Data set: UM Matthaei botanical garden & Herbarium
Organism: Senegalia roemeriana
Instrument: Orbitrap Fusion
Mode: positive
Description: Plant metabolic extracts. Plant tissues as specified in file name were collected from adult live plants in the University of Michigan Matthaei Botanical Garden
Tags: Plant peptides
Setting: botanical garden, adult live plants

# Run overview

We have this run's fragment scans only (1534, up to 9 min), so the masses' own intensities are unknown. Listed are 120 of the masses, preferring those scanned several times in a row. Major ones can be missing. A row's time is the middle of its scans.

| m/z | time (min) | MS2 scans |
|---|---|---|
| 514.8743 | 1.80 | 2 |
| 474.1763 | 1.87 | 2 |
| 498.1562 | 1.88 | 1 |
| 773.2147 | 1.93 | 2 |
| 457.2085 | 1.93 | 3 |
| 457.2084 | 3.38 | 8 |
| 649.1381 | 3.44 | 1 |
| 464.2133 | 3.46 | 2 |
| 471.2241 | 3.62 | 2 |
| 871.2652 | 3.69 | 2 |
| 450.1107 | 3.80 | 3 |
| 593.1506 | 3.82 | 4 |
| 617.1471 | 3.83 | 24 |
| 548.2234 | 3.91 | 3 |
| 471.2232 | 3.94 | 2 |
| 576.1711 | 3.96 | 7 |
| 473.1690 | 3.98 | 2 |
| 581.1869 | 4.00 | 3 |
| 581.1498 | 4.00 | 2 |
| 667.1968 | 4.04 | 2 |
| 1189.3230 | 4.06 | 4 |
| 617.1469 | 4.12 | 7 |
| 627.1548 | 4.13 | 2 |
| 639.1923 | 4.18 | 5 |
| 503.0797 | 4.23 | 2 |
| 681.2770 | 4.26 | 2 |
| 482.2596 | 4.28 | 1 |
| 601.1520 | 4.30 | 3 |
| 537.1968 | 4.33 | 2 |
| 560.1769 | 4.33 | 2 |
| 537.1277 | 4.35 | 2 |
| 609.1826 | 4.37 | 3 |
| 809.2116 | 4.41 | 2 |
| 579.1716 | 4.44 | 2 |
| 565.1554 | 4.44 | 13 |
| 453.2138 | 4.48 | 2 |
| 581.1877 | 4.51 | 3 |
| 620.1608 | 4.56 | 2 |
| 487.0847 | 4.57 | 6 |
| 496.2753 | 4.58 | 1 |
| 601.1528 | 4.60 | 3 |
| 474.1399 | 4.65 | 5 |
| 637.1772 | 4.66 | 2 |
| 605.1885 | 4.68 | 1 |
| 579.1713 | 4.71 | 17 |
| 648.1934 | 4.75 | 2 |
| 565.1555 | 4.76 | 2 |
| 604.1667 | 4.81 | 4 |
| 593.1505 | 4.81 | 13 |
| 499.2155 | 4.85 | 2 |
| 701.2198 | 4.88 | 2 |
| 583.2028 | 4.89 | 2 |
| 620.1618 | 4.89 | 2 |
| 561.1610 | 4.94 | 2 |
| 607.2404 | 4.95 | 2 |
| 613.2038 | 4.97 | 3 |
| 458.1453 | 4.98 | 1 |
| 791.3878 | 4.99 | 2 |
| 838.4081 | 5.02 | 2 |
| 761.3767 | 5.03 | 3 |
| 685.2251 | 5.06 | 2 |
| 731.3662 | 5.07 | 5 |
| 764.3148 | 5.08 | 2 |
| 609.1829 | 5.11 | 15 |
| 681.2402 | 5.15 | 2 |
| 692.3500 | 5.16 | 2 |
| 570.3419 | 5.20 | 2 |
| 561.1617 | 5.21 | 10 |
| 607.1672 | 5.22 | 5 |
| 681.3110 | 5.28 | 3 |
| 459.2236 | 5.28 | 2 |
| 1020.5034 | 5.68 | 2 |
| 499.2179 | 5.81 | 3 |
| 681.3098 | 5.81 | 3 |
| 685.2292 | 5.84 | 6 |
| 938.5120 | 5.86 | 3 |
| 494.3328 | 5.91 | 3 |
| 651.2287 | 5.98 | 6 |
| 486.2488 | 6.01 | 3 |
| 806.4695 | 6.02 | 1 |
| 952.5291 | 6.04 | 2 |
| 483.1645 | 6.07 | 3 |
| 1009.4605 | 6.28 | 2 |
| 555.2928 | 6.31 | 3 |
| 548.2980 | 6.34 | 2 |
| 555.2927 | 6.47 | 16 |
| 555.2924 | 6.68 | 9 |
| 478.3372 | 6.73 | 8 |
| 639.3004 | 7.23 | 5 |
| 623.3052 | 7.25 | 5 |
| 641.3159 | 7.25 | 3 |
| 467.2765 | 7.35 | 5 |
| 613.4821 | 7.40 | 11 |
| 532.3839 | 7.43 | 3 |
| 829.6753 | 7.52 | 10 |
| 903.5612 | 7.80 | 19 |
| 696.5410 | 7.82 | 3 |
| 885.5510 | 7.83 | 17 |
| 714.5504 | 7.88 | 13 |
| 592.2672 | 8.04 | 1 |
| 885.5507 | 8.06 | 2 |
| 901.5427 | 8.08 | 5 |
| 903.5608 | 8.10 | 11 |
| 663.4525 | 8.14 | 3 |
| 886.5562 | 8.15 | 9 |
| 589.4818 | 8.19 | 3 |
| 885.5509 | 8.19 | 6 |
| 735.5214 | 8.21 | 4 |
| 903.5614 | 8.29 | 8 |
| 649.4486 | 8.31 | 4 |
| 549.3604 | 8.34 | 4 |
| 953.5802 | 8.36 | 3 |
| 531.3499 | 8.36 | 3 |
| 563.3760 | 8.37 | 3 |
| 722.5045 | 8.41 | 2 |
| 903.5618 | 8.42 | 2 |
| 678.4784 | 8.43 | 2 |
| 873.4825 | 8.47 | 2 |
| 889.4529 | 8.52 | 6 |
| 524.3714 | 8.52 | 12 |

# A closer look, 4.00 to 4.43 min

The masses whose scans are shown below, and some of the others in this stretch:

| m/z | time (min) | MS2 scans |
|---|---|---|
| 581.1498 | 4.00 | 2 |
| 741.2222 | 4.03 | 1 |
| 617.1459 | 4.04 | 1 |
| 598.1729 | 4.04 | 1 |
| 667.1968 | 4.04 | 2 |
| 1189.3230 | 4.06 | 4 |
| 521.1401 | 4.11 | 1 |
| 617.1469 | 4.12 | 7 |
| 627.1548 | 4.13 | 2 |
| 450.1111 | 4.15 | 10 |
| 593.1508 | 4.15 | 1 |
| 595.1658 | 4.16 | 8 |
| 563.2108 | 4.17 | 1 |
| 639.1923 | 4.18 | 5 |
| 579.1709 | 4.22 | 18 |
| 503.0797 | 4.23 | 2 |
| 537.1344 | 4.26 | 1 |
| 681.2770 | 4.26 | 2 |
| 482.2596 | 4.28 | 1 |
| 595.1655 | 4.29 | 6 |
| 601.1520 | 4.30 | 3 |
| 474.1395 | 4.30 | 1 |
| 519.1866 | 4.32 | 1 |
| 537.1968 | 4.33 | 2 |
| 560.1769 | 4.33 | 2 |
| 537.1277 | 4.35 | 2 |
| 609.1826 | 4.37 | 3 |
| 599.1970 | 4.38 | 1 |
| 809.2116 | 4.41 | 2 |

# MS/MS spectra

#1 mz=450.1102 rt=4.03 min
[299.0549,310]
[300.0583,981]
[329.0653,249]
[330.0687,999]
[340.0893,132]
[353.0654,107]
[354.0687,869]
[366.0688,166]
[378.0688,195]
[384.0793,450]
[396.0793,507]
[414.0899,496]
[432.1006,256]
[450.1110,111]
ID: Precursor loses H2O to 432.1006, 2 H2O to 414.0899, 3 H2O to 396.0793. Ranked ion formulas (unconfirmed): C21H21N3NaO5S+ 0.18. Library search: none.

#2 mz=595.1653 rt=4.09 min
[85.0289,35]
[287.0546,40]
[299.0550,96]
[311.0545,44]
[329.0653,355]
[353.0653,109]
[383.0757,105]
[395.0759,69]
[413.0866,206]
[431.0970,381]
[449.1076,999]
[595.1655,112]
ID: Composition C27H31O15+; not identified further. (p = 1.00).
Peaks: 299.0550 = C16H11O6+ | 311.0545 = C17H11O6+ | 329.0653 = C17H13O7+ | 353.0653 = C19H13O7+ | 383.0757 = C20H15O8+ | 413.0866 = C21H17O9+ loss of C6H14O6 | 431.0970 = C21H19O10+ loss of C6H12O5 | 449.1076 = C21H21O11+ loss of C6H10O4 | 595.1655 = C27H31O15+ (precursor)

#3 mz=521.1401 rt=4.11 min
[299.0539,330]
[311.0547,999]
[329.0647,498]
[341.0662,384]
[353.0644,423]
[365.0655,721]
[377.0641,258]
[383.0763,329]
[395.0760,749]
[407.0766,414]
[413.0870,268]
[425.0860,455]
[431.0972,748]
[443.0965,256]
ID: Ranked ion formulas (unconfirmed): C15H31N4O12P2+ 0.23. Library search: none.

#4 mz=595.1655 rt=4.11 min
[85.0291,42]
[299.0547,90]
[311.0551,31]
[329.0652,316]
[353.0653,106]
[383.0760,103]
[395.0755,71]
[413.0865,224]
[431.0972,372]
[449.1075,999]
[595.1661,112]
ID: Composition C27H31O15+; not identified further. (p = 1.00).
Peaks: 85.0291 = C4H5O2+ | 299.0547 = C16H11O6+ | 329.0652 = C17H13O7+ | 353.0653 = C19H13O7+ | 383.0760 = C20H15O8+ | 413.0865 = C21H17O9+ loss of C6H14O6 | 431.0972 = C21H19O10+ loss of C6H12O5 | 449.1075 = C21H21O11+ loss of C6H10O4 | 595.1661 = C27H31O15+ (precursor)

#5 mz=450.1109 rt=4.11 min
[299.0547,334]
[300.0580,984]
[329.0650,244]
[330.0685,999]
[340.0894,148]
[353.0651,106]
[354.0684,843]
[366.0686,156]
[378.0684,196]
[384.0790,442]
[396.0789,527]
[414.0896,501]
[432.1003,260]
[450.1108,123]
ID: Formula only (level 4): ion C21H14F2N7O3+; adduct uncertain.
Peaks: 340.0894 = C18H12F2N3O2+ loss of C3H2N4O | 354.0684 = C18H10F2N3O3+ loss of C3H4N4 | 366.0686 = C19H10F2N3O3+ loss of C2H4N4 | 414.0896 = C21H10F2N7O+ loss of 2 H2O | 432.1003 = C21H12F2N7O2+ loss of H2O | 450.1108 = C21H14F2N7O3+ (precursor)

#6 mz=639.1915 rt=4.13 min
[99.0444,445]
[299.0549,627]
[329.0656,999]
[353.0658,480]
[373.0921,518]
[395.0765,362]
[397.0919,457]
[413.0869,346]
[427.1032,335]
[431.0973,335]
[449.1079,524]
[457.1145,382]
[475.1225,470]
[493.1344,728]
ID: Likely formula C29H34O16 ([M+H]+, ion C29H35O16+). (p = 0.98).
Peaks: 99.0444 = C5H7O2+ | 299.0549 = C16H11O6+ | 329.0656 = C17H13O7+ | 353.0658 = C19H13O7+ | 373.0921 = C19H17O8+ | 397.0919 = C21H17O8+ | 413.0869 = C21H17O9+ | 427.1032 = C22H19O9+ | 431.0973 = C21H19O10+ | 449.1079 = C21H21O11+ loss of C8H14O5 | 457.1145 = C23H21O10+ loss of C6H14O6 | 475.1225 = C23H23O11+ loss of C6H12O5 | 493.1344 = C23H25O12+ loss of C6H10O4

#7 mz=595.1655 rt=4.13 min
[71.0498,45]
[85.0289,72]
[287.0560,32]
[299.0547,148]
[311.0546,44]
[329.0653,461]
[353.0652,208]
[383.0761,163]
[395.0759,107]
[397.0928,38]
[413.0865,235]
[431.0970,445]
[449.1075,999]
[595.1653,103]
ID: Composition C27H31O15+; not identified further. (p = 1.00).
Peaks: 71.0498 = C4H7O+ | 85.0289 = C4H5O2+ | 299.0547 = C16H11O6+ | 311.0546 = C17H11O6+ | 329.0653 = C17H13O7+ | 353.0652 = C19H13O7+ | 383.0761 = C20H15O8+ | 413.0865 = C21H17O9+ loss of C6H14O6 | 431.0970 = C21H19O10+ loss of C6H12O5 | 449.1075 = C21H21O11+ loss of C6H10O4 | 595.1653 = C27H31O15+ (precursor)

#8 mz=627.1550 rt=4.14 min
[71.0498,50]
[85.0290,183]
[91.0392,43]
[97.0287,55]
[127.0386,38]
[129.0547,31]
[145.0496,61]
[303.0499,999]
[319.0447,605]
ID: Composition C27H31O17+; not identified further. (p = 1.00).
Peaks: 71.0498 = C4H7O+ | 85.0290 = C4H5O2+ | 91.0392 = C3H7O3+ | 97.0287 = C5H5O2+ | 145.0496 = C6H9O4+ | 303.0499 = C15H11O7+ | 319.0447 = C15H11O8+

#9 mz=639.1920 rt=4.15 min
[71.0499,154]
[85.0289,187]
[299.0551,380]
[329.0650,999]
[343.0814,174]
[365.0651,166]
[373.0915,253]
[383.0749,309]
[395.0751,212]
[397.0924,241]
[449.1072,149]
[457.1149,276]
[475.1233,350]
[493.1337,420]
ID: Likely formula C29H34O16 ([M+H]+, ion C29H35O16+). (p = 0.98). Likely class: Flavonoids.
Peaks: 71.0499 = C4H7O+ | 85.0289 = C4H5O2+ | 299.0551 = C16H11O6+ | 329.0650 = C17H13O7+ | 343.0814 = C18H15O7+ | 373.0915 = C19H17O8+ | 383.0749 = C20H15O8+ | 397.0924 = C21H17O8+ | 449.1072 = C21H21O11+ loss of C8H14O5 | 457.1149 = C23H21O10+ loss of C6H14O6 | 475.1233 = C23H23O11+ loss of C6H12O5 | 493.1337 = C23H25O12+ loss of C6H10O4

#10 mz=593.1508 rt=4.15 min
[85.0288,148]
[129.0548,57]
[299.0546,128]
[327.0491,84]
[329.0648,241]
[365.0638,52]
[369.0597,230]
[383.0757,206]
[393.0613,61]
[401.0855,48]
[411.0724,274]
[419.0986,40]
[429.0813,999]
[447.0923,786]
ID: Likely formula C27H28O15 ([M+H]+, ion C27H29O15+). (p = 0.98). Likely class: Flavonoids.
Peaks: 85.0288 = C4H5O2+ | 129.0548 = C6H9O3+ | 299.0546 = C16H11O6+ | 327.0491 = C17H11O7+ | 329.0648 = C17H13O7+ | 369.0597 = C19H13O8+ | 383.0757 = C20H15O8+ | 401.0855 = C20H17O9+ loss of C7H12O6 | 411.0724 = C21H15O9+ loss of C6H14O6 | 429.0813 = C21H17O10+ loss of C6H12O5 | 447.0923 = C21H19O11+ loss of C6H10O4

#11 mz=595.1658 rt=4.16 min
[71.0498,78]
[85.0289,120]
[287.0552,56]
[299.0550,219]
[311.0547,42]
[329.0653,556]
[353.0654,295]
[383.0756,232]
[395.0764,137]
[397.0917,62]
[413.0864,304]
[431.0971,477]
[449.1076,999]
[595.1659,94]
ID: Composition C27H31O15+; not identified further. (p = 1.00).
Peaks: 71.0498 = C4H7O+ | 85.0289 = C4H5O2+ | 287.0552 = C15H11O6+ | 299.0550 = C16H11O6+ | 311.0547 = C17H11O6+ | 329.0653 = C17H13O7+ | 353.0654 = C19H13O7+ | 383.0756 = C20H15O8+ | 397.0917 = C21H17O8+ loss of C6H14O7 | 413.0864 = C21H17O9+ loss of C6H14O6 | 431.0971 = C21H19O10+ loss of C6H12O5 | 449.1076 = C21H21O11+ loss of C6H10O4 | 595.1659 = C27H31O15+ (precursor)

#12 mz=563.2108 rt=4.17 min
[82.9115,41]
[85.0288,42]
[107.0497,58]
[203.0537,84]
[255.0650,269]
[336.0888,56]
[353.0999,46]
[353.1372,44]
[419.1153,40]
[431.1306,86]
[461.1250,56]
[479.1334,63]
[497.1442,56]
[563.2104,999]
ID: Tentative composition C26H36NaO12+. A better scan would help confirm this. (p = 0.87).
Peaks: 85.0288 = C4H5O2+ | 107.0497 = C7H7O+ | 203.0537 = C6H12NaO6+ | 255.0650 = C15H11O4+ | 353.0999 = C18H18NaO6+ | 353.1372 = C19H22NaO5+ | 419.1153 = C15H24NaO12+ loss of C11H12 | 431.1306 = C20H24NaO9+ loss of C6H12O3 | 563.2104 = C26H36NaO12+ (precursor)

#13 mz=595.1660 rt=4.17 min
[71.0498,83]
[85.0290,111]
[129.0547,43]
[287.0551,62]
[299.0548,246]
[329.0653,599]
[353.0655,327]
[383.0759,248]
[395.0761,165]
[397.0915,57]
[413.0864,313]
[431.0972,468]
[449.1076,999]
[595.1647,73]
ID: Composition C27H31O15+; not identified further. (p = 1.00).
Peaks: 71.0498 = C4H7O+ | 85.0290 = C4H5O2+ | 129.0547 = C6H9O3+ | 287.0551 = C15H11O6+ | 299.0548 = C16H11O6+ | 329.0653 = C17H13O7+ | 353.0655 = C19H13O7+ | 383.0759 = C20H15O8+ | 397.0915 = C21H17O8+ loss of C6H14O7 | 413.0864 = C21H17O9+ loss of C6H14O6 | 431.0972 = C21H19O10+ loss of C6H12O5 | 449.1076 = C21H21O11+ loss of C6H10O4 | 595.1647 = C27H31O15+ (precursor)

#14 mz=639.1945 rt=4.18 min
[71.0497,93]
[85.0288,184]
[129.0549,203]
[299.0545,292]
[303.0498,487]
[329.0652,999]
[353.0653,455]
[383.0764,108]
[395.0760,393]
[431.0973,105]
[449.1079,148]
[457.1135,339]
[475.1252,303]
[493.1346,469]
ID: Likely formula C29H34O16 ([M+H]+, ion C29H35O16+). (p = 0.99). Likely class: Flavonoids.
Peaks: 71.0497 = C4H7O+ | 85.0288 = C4H5O2+ | 129.0549 = C6H9O3+ | 299.0545 = C16H11O6+ | 303.0498 = C15H11O7+ | 329.0652 = C17H13O7+ | 353.0653 = C19H13O7+ | 383.0764 = C20H15O8+ | 431.0973 = C21H19O10+ | 449.1079 = C21H21O11+ loss of C8H14O5 | 457.1135 = C23H21O10+ loss of C6H14O6 | 475.1252 = C23H23O11+ loss of C6H12O5 | 493.1346 = C23H25O12+ loss of C6H10O4

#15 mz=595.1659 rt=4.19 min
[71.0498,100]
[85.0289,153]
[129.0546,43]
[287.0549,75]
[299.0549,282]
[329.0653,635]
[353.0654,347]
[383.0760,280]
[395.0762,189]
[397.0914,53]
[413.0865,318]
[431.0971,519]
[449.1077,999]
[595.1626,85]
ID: Composition C27H31O15+; not identified further. (p = 1.00).
Peaks: 71.0498 = C4H7O+ | 85.0289 = C4H5O2+ | 129.0546 = C6H9O3+ | 287.0549 = C15H11O6+ | 299.0549 = C16H11O6+ | 329.0653 = C17H13O7+ | 353.0654 = C19H13O7+ | 383.0760 = C20H15O8+ | 397.0914 = C21H17O8+ loss of C6H14O7 | 413.0865 = C21H17O9+ loss of C6H14O6 | 431.0971 = C21H19O10+ loss of C6H12O5 | 449.1077 = C21H21O11+ loss of C6H10O4 | 595.1626 = C27H31O15+ (precursor)

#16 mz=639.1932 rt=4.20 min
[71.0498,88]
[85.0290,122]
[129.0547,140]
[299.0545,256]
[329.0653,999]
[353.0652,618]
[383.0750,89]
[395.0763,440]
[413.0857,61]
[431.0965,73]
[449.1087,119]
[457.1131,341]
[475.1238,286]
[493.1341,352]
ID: Likely formula C29H34O16 ([M+H]+, ion C29H35O16+). (p = 0.99). Likely class: Flavonoids.
Peaks: 71.0498 = C4H7O+ | 85.0290 = C4H5O2+ | 129.0547 = C6H9O3+ | 299.0545 = C16H11O6+ | 329.0653 = C17H13O7+ | 353.0652 = C19H13O7+ | 383.0750 = C20H15O8+ | 413.0857 = C21H17O9+ | 431.0965 = C21H19O10+ | 449.1087 = C21H21O11+ loss of C8H14O5 | 457.1131 = C23H21O10+ loss of C6H14O6 | 475.1238 = C23H23O11+ loss of C6H12O5 | 493.1341 = C23H25O12+ loss of C6H10O4

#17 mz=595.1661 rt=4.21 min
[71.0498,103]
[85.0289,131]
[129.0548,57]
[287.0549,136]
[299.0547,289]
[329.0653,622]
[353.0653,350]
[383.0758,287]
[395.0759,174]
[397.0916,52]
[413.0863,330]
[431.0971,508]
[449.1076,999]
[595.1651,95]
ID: Composition C27H31O15+; not identified further. (p = 1.00).
Peaks: 71.0498 = C4H7O+ | 85.0289 = C4H5O2+ | 129.0548 = C6H9O3+ | 287.0549 = C15H11O6+ | 299.0547 = C16H11O6+ | 329.0653 = C17H13O7+ | 353.0653 = C19H13O7+ | 383.0758 = C20H15O8+ | 397.0916 = C21H17O8+ loss of C6H14O7 | 413.0863 = C21H17O9+ loss of C6H14O6 | 431.0971 = C21H19O10+ loss of C6H12O5 | 449.1076 = C21H21O11+ loss of C6H10O4 | 595.1651 = C27H31O15+ (precursor)

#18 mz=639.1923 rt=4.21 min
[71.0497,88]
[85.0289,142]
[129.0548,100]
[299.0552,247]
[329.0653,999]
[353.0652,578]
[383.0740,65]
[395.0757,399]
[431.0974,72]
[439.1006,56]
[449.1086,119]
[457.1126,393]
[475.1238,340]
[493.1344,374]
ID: Likely formula C29H34O16 ([M+H]+, ion C29H35O16+). (p = 0.99). Likely class: Flavonoids.
Peaks: 71.0497 = C4H7O+ | 85.0289 = C4H5O2+ | 129.0548 = C6H9O3+ | 299.0552 = C16H11O6+ | 329.0653 = C17H13O7+ | 353.0652 = C19H13O7+ | 431.0974 = C21H19O10+ | 449.1086 = C21H21O11+ loss of C8H14O5 | 457.1126 = C23H21O10+ loss of C6H14O6 | 475.1238 = C23H23O11+ loss of C6H12O5 | 493.1344 = C23H25O12+ loss of C6H10O4

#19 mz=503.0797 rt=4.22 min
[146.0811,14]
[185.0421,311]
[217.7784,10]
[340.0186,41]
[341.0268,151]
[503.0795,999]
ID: Tentatively Myricetin-3-O-galactoside, O=c1c(OC2OC(CO)C(O)C(O)C2O)c(-c2cc(O)c(O)c(O)c2)oc2cc(O)cc(O)c12 or a related isomer (C21H20O13, [M+Na]+). (p = 0.65). Likely class: Flavonoids.
Peaks: 185.0421 = C6H10NaO5+ | 340.0186 = C15H9NaO8+• | 341.0268 = C15H10NaO8+ loss of C6H10O5 | 503.0795 = C21H20NaO13+ (precursor)

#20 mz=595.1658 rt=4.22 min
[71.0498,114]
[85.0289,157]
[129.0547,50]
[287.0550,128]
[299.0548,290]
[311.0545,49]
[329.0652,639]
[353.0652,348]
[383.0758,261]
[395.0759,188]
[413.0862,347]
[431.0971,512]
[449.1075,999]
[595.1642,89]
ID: Composition C27H31O15+; not identified further. (p = 1.00).
Peaks: 71.0498 = C4H7O+ | 85.0289 = C4H5O2+ | 129.0547 = C6H9O3+ | 287.0550 = C15H11O6+ | 299.0548 = C16H11O6+ | 311.0545 = C17H11O6+ | 329.0652 = C17H13O7+ | 353.0652 = C19H13O7+ | 383.0758 = C20H15O8+ | 413.0862 = C21H17O9+ loss of C6H14O6 | 431.0971 = C21H19O10+ loss of C6H12O5 | 449.1075 = C21H21O11+ loss of C6H10O4 | 595.1642 = C27H31O15+ (precursor)

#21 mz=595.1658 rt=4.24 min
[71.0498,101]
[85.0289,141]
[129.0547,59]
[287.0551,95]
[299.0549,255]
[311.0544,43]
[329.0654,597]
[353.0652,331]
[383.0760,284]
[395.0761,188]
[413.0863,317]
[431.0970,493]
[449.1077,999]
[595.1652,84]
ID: Composition C27H31O15+; not identified further. (p = 1.00).
Peaks: 71.0498 = C4H7O+ | 85.0289 = C4H5O2+ | 129.0547 = C6H9O3+ | 287.0551 = C15H11O6+ | 299.0549 = C16H11O6+ | 311.0544 = C17H11O6+ | 329.0654 = C17H13O7+ | 353.0652 = C19H13O7+ | 383.0760 = C20H15O8+ | 413.0863 = C21H17O9+ loss of C6H14O6 | 431.0970 = C21H19O10+ loss of C6H12O5 | 449.1077 = C21H21O11+ loss of C6H10O4 | 595.1652 = C27H31O15+ (precursor)

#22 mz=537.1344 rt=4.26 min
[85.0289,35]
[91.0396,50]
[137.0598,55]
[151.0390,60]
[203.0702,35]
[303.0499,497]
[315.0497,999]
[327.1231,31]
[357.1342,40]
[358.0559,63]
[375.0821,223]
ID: Precursor loses C6H10O5 to 375.0821. Ranked ion formulas (unconfirmed): C23H25N2O13+ 0.54. The first would be C23H24N2O13 as [M+H]+. Under C23H25N2O13+: assigned ions: 375.0821 C17H15N2O8+, 358.0559 C17H12NO8+, 357.1342 C20H21O6+, 315.0497 C16H11O7+, 303.0499 C15H11O7+, 151.0390 C8H7O3+, 137.0598 C8H9O2+, 91.0396 C3H7O3+. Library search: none.

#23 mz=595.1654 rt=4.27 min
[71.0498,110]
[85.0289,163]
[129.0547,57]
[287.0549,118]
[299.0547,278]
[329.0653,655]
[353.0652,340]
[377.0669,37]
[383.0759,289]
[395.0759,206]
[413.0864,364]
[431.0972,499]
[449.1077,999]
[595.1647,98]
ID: Composition C27H31O15+; not identified further. (p = 1.00).
Peaks: 71.0498 = C4H7O+ | 85.0289 = C4H5O2+ | 129.0547 = C6H9O3+ | 287.0549 = C15H11O6+ | 299.0547 = C16H11O6+ | 329.0653 = C17H13O7+ | 353.0652 = C19H13O7+ | 383.0759 = C20H15O8+ | 413.0864 = C21H17O9+ loss of C6H14O6 | 431.0972 = C21H19O10+ loss of C6H12O5 | 449.1077 = C21H21O11+ loss of C6H10O4 | 595.1647 = C27H31O15+ (precursor)

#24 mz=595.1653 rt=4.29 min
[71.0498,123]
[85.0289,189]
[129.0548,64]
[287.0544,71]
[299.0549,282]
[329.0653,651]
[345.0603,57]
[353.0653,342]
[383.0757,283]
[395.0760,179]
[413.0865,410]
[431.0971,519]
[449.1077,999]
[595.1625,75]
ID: Composition C27H31O15+; not identified further. (p = 1.00).
Peaks: 71.0498 = C4H7O+ | 85.0289 = C4H5O2+ | 129.0548 = C6H9O3+ | 287.0544 = C15H11O6+ | 299.0549 = C16H11O6+ | 329.0653 = C17H13O7+ | 345.0603 = C17H13O8+ | 353.0653 = C19H13O7+ | 383.0757 = C20H15O8+ | 413.0865 = C21H17O9+ loss of C6H14O6 | 431.0971 = C21H19O10+ loss of C6H12O5 | 449.1077 = C21H21O11+ loss of C6H10O4 | 595.1625 = C27H31O15+ (precursor)

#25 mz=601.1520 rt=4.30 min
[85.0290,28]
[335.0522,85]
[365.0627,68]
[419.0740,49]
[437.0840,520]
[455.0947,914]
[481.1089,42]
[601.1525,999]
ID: Formula C27H30O14, ion [M+Na]+. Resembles isovitexin 2''-O-rhamnoside (C1(OC2C(c3c(O)cc4oc(-c5ccc(O)cc5)cc(=O)c4c3O)OC(CO)C(O)C2O)OC(C)C(O)C(O)C1O) but not peak for peak; possibly an isomer. Alternative with the same formula: Vitexin-2''-O-rhamnoside (CC1OC(OC2C(c3c(O)cc(O)c4c(=O)cc(-c5ccc(O)cc5)oc34)OC(CO)C(O)C2O)C(O)C(O)C1O). Compound class: Phenylpropanoids and polyketides > Flavonoids.
Peaks: 85.0290 = C4H5O2+ | 335.0522 = C17H12NaO6+ | 365.0627 = C18H14NaO7+ | 419.0740 = C21H16NaO8+ loss of C6H14O6 | 437.0840 = C21H18NaO9+ loss of C6H12O5 | 455.0947 = C21H20NaO10+ loss of C6H10O4 | 481.1089 = C23H22NaO10+ loss of C4H8O4 | 601.1525 = C27H30NaO14+ (precursor)

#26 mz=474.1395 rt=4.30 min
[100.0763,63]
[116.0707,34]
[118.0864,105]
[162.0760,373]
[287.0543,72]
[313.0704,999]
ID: Tentative composition C23H24NO10+. (p = 0.73).
Peaks: 100.0763 = C5H10NO+ | 118.0864 = C5H12NO2+ | 162.0760 = C6H12NO4+ | 287.0543 = C15H11O6+ loss of C8H13NO4 | 313.0704 = C17H13O6+ loss of C6H11NO4

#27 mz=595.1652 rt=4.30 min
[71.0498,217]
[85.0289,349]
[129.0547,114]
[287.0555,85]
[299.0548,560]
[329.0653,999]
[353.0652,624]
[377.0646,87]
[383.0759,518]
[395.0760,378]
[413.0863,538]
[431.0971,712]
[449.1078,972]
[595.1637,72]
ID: Composition C27H31O15+; not identified further. (p = 1.00).
Peaks: 71.0498 = C4H7O+ | 85.0289 = C4H5O2+ | 129.0547 = C6H9O3+ | 287.0555 = C15H11O6+ | 299.0548 = C16H11O6+ | 329.0653 = C17H13O7+ | 353.0652 = C19H13O7+ | 383.0759 = C20H15O8+ | 413.0863 = C21H17O9+ loss of C6H14O6 | 431.0971 = C21H19O10+ loss of C6H12O5 | 449.1078 = C21H21O11+ loss of C6H10O4 | 595.1637 = C27H31O15+ (precursor)

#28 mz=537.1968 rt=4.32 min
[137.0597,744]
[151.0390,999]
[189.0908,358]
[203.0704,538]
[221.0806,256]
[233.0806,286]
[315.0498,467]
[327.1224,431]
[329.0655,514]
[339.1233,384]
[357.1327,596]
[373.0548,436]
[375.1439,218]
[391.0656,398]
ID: Composition C26H33O12+; not identified further. (p = 1.00). Likely class: Lignan glycosides.
Peaks: 137.0597 = C8H9O2+ | 151.0390 = C8H7O3+ | 189.0908 = C12H13O2+ | 203.0704 = C12H11O3+ | 221.0806 = C12H13O4+ | 233.0806 = C13H13O4+ | 315.0498 = C16H11O7+ | 327.1224 = C19H19O5+ | 329.0655 = C17H13O7+ | 339.1233 = C20H19O5+ loss of C6H14O7 | 357.1327 = C20H21O6+ loss of C6H12O6 | 375.1439 = C20H23O7+ loss of C6H10O5 | 391.0656 = C18H15O10+ loss of C8H18O2

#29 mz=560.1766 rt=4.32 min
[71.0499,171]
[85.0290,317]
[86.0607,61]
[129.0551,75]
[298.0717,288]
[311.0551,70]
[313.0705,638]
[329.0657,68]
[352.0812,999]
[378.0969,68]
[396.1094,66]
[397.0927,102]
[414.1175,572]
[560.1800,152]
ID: Likely formula C27H29NO12 ([M+H]+, ion C27H30NO12+). (p = 0.91). Likely class: Flavonoids.
Peaks: 71.0499 = C4H7O+ | 85.0290 = C4H5O2+ | 86.0607 = C4H8NO+ | 129.0551 = C6H9O3+ | 298.0717 = C16H12NO5+ | 311.0551 = C17H11O6+ | 313.0705 = C17H13O6+ | 329.0657 = C17H13O7+ | 352.0812 = C19H14NO6+ | 378.0969 = C21H16NO6+ loss of C6H14O6 | 396.1094 = C21H18NO7+ loss of C6H12O5 | 397.0927 = C21H17O8+ loss of C6H13NO4 | 414.1175 = C21H20NO8+ loss of C6H10O4 | 560.1800 = C27H30NO12+ (precursor)

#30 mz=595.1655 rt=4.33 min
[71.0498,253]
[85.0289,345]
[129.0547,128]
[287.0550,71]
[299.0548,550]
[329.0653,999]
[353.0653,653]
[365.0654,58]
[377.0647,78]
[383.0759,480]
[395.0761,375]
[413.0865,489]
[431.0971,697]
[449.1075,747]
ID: Composition C27H31O15+; not identified further. (p = 1.00).
Peaks: 71.0498 = C4H7O+ | 85.0289 = C4H5O2+ | 129.0547 = C6H9O3+ | 287.0550 = C15H11O6+ | 299.0548 = C16H11O6+ | 329.0653 = C17H13O7+ | 353.0653 = C19H13O7+ | 383.0759 = C20H15O8+ | 413.0865 = C21H17O9+ loss of C6H14O6 | 431.0971 = C21H19O10+ loss of C6H12O5 | 449.1075 = C21H21O11+ loss of C6H10O4

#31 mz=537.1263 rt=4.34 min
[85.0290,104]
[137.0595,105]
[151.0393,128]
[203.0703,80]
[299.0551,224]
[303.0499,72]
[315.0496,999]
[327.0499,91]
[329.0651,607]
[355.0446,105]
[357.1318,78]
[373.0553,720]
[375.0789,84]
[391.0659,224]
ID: Tentative composition C24H25O14+. A better scan would help confirm this. (p = 0.60).
Peaks: 85.0290 = C4H5O2+ | 137.0595 = C8H9O2+ | 151.0393 = C8H7O3+ | 203.0703 = C12H11O3+ | 299.0551 = C16H11O6+ | 303.0499 = C15H11O7+ | 315.0496 = C16H11O7+ | 327.0499 = C17H11O7+ | 329.0651 = C17H13O7+ | 355.0446 = C18H11O8+ loss of C6H14O6 | 357.1318 = C20H21O6+ loss of C4H4O8 | 373.0553 = C18H13O9+ loss of C6H12O5 | 391.0659 = C18H15O10+ loss of C6H10O4

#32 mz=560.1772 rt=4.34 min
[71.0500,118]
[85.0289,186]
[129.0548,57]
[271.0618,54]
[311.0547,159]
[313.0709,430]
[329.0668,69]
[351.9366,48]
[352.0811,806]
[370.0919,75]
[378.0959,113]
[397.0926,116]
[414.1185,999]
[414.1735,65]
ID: Likely formula C27H29NO12 ([M+H]+, ion C27H30NO12+). (p = 0.91). Likely class: Flavonoids.
Peaks: 71.0500 = C4H7O+ | 85.0289 = C4H5O2+ | 129.0548 = C6H9O3+ | 311.0547 = C17H11O6+ | 313.0709 = C17H13O6+ | 329.0668 = C17H13O7+ | 352.0811 = C19H14NO6+ | 370.0919 = C19H16NO7+ loss of C8H14O5 | 378.0959 = C21H16NO6+ loss of C6H14O6 | 397.0926 = C21H17O8+ loss of C6H13NO4 | 414.1185 = C21H20NO8+ loss of C6H10O4

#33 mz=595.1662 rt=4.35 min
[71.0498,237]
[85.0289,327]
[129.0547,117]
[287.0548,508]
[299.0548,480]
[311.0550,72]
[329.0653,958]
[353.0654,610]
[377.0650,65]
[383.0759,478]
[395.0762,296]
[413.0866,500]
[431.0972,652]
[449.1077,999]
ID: Composition C27H31O15+; not identified further. (p = 1.00).
Peaks: 71.0498 = C4H7O+ | 85.0289 = C4H5O2+ | 129.0547 = C6H9O3+ | 287.0548 = C15H11O6+ | 299.0548 = C16H11O6+ | 311.0550 = C17H11O6+ | 329.0653 = C17H13O7+ | 353.0654 = C19H13O7+ | 383.0759 = C20H15O8+ | 413.0866 = C21H17O9+ loss of C6H14O6 | 431.0972 = C21H19O10+ loss of C6H12O5 | 449.1077 = C21H21O11+ loss of C6H10O4

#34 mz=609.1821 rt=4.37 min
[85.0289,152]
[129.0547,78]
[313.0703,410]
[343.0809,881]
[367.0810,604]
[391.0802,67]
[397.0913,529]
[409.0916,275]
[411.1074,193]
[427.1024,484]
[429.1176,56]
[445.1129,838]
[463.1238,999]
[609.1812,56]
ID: Tentatively COc1cc(-c2cc(=O)c3c(O)c(C4OC(CO)C(O)C(O)C4OC4OC(C)C(O)C(O)C4O)c(O)cc3o2)ccc1O or a related isomer (C28H32O15, [M+H]+). (p = 0.52).
Peaks: 85.0289 = C4H5O2+ | 129.0547 = C6H9O3+ | 313.0703 = C17H13O6+ | 343.0809 = C18H15O7+ | 367.0810 = C20H15O7+ | 397.0913 = C21H17O8+ | 411.1074 = C22H19O8+ loss of C6H14O7 | 427.1024 = C22H19O9+ loss of C6H14O6 | 429.1176 = C22H21O9+ loss of C6H12O6 | 445.1129 = C22H21O10+ loss of C6H12O5 | 463.1238 = C22H23O11+ loss of C6H10O4 | 609.1812 = C28H33O15+ (precursor)

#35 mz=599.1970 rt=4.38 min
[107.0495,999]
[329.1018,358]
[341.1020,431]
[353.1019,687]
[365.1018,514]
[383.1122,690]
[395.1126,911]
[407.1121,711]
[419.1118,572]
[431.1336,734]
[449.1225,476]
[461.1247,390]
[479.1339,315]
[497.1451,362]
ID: [M+H]+ of C27H34O15; best candidate, uncertain: Phloretin + C-Hex, C-Hex, O=C(CCc1ccc(O)cc1)c1c(O)c(C2OC(CO)C(O)C(O)C2O)c(O)c(C2OC(CO)C(O)C(O)C2O)c1O. (p = 0.52). Likely class: Linear 1,3-diarylpropanoids.
Peaks: 107.0495 = C7H7O+ | 329.1018 = C18H17O6+ | 341.1020 = C19H17O6+ | 419.1118 = C24H19O7+ | 431.1336 = C22H23O9+ loss of C5H12O6 | 449.1225 = C25H21O8+ | 479.1339 = C26H23O9+ | 497.1451 = C26H25O10+
Ranked candidates for C27H34O15 [M+H]+: Phloretin + C-Hex, C-Hex, O=C(CCc1ccc(O)cc1)c1c(O)c(C2OC(CO)C(O)C(O)C2O)c(O)c(C2OC(CO)C(O)C(O)C2O)c1O: 52% | O=C(CCc1cc(C2OC(CO)C(O)C(O)C2O)c(O)c(C2OC(CO)C(O)C(O)C2O)c1)c1c(O)cc(O)cc1O: 3% | something else: 45%

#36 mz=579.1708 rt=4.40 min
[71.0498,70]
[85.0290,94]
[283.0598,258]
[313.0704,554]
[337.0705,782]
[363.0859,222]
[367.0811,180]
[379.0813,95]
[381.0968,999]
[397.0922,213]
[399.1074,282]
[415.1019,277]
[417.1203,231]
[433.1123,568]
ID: Elutes with scan 25, and the two masses fit one molecule, C27H30O14, as [M+Na]+ there and [M+H]+ here. Without that clue: Tentatively CC1OC(c2c(OC3OC(CO)C(O)C(O)C3O)cc3oc(-c4ccc(O)cc4)cc(=O)c3c2O)C(O)C(O)C1O or a related isomer (C27H30O14, [M+H]+). (p = 0.51). Likely class: Flavonoids.
Peaks: 71.0498 = C4H7O+ | 85.0290 = C4H5O2+ | 283.0598 = C16H11O5+ | 313.0704 = C17H13O6+ | 337.0705 = C19H13O6+ | 367.0811 = C20H15O7+ | 381.0968 = C21H17O7+ loss of C6H14O7 | 397.0922 = C21H17O8+ loss of C6H14O6 | 399.1074 = C21H19O8+ loss of C6H12O6 | 415.1019 = C21H19O9+ loss of C6H12O5 | 417.1203 = C21H21O9+ loss of C6H10O5 | 433.1123 = C21H21O10+ loss of C6H10O4

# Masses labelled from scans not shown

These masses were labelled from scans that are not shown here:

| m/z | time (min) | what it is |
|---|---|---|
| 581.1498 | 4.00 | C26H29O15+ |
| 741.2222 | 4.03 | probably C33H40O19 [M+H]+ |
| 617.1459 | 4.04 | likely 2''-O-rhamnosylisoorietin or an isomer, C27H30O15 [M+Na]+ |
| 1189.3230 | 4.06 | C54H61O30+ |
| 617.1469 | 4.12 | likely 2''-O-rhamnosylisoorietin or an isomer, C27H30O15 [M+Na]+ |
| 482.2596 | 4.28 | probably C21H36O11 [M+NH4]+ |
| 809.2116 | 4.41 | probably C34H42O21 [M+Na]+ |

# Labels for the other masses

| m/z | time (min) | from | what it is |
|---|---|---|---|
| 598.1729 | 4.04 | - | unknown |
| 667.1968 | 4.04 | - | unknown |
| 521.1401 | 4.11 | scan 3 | unknown |
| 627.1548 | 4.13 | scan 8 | C27H31O17+ |
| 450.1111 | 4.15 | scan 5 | C21H14F2N7O3+ |
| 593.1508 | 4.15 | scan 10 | probably C27H28O15 [M+H]+ |
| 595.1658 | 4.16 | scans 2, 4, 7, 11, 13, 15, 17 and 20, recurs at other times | C27H31O15+ (perhaps background, or a peak's tail) |
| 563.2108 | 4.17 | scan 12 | tentatively C26H36NaO12+ |
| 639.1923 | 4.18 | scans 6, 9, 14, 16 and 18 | probably C29H34O16 [M+H]+ |
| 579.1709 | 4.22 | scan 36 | tentatively CC1OC(c2c(OC3OC(CO)C(O)C(O)C3O)cc3oc(-c4ccc(O)cc4)cc(=O)c3c2O)C(O)C(O)C1O or an isomer, C27H30O14 [M+H]+ |
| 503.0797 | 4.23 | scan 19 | tentatively Myricetin-3-O-galactoside or an isomer, C21H20O13 [M+Na]+ |
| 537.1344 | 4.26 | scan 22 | unknown |
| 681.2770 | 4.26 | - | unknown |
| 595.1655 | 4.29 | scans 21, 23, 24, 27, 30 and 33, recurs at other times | C27H31O15+ (perhaps background, or a peak's tail) |
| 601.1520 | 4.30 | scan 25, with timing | tentatively isovitexin 2''-O-rhamnoside or an isomer, C27H30O14 [M+Na]+, though it may just be [M+Na]+ of the molecule that gives 579.1709 (C27H30O14) |
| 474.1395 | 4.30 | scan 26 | tentatively C23H24NO10+ |
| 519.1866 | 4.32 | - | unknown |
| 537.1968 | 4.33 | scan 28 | C26H33O12+ |
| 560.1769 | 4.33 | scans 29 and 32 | probably C27H29NO12 [M+H]+ |
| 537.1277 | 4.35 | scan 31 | tentatively C24H25O14+ |
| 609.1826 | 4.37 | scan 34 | tentatively COc1cc(-c2cc(=O)c3c(O)c(C4OC(CO)C(O)C(O)C4OC4OC(C)C(O)C(O)C4O)c(O)cc3o2)ccc1O or an isomer, C28H32O15 [M+H]+ |
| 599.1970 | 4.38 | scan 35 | tentatively Phloretin + C-Hex, C-Hex, C27H34O15 [M+H]+ |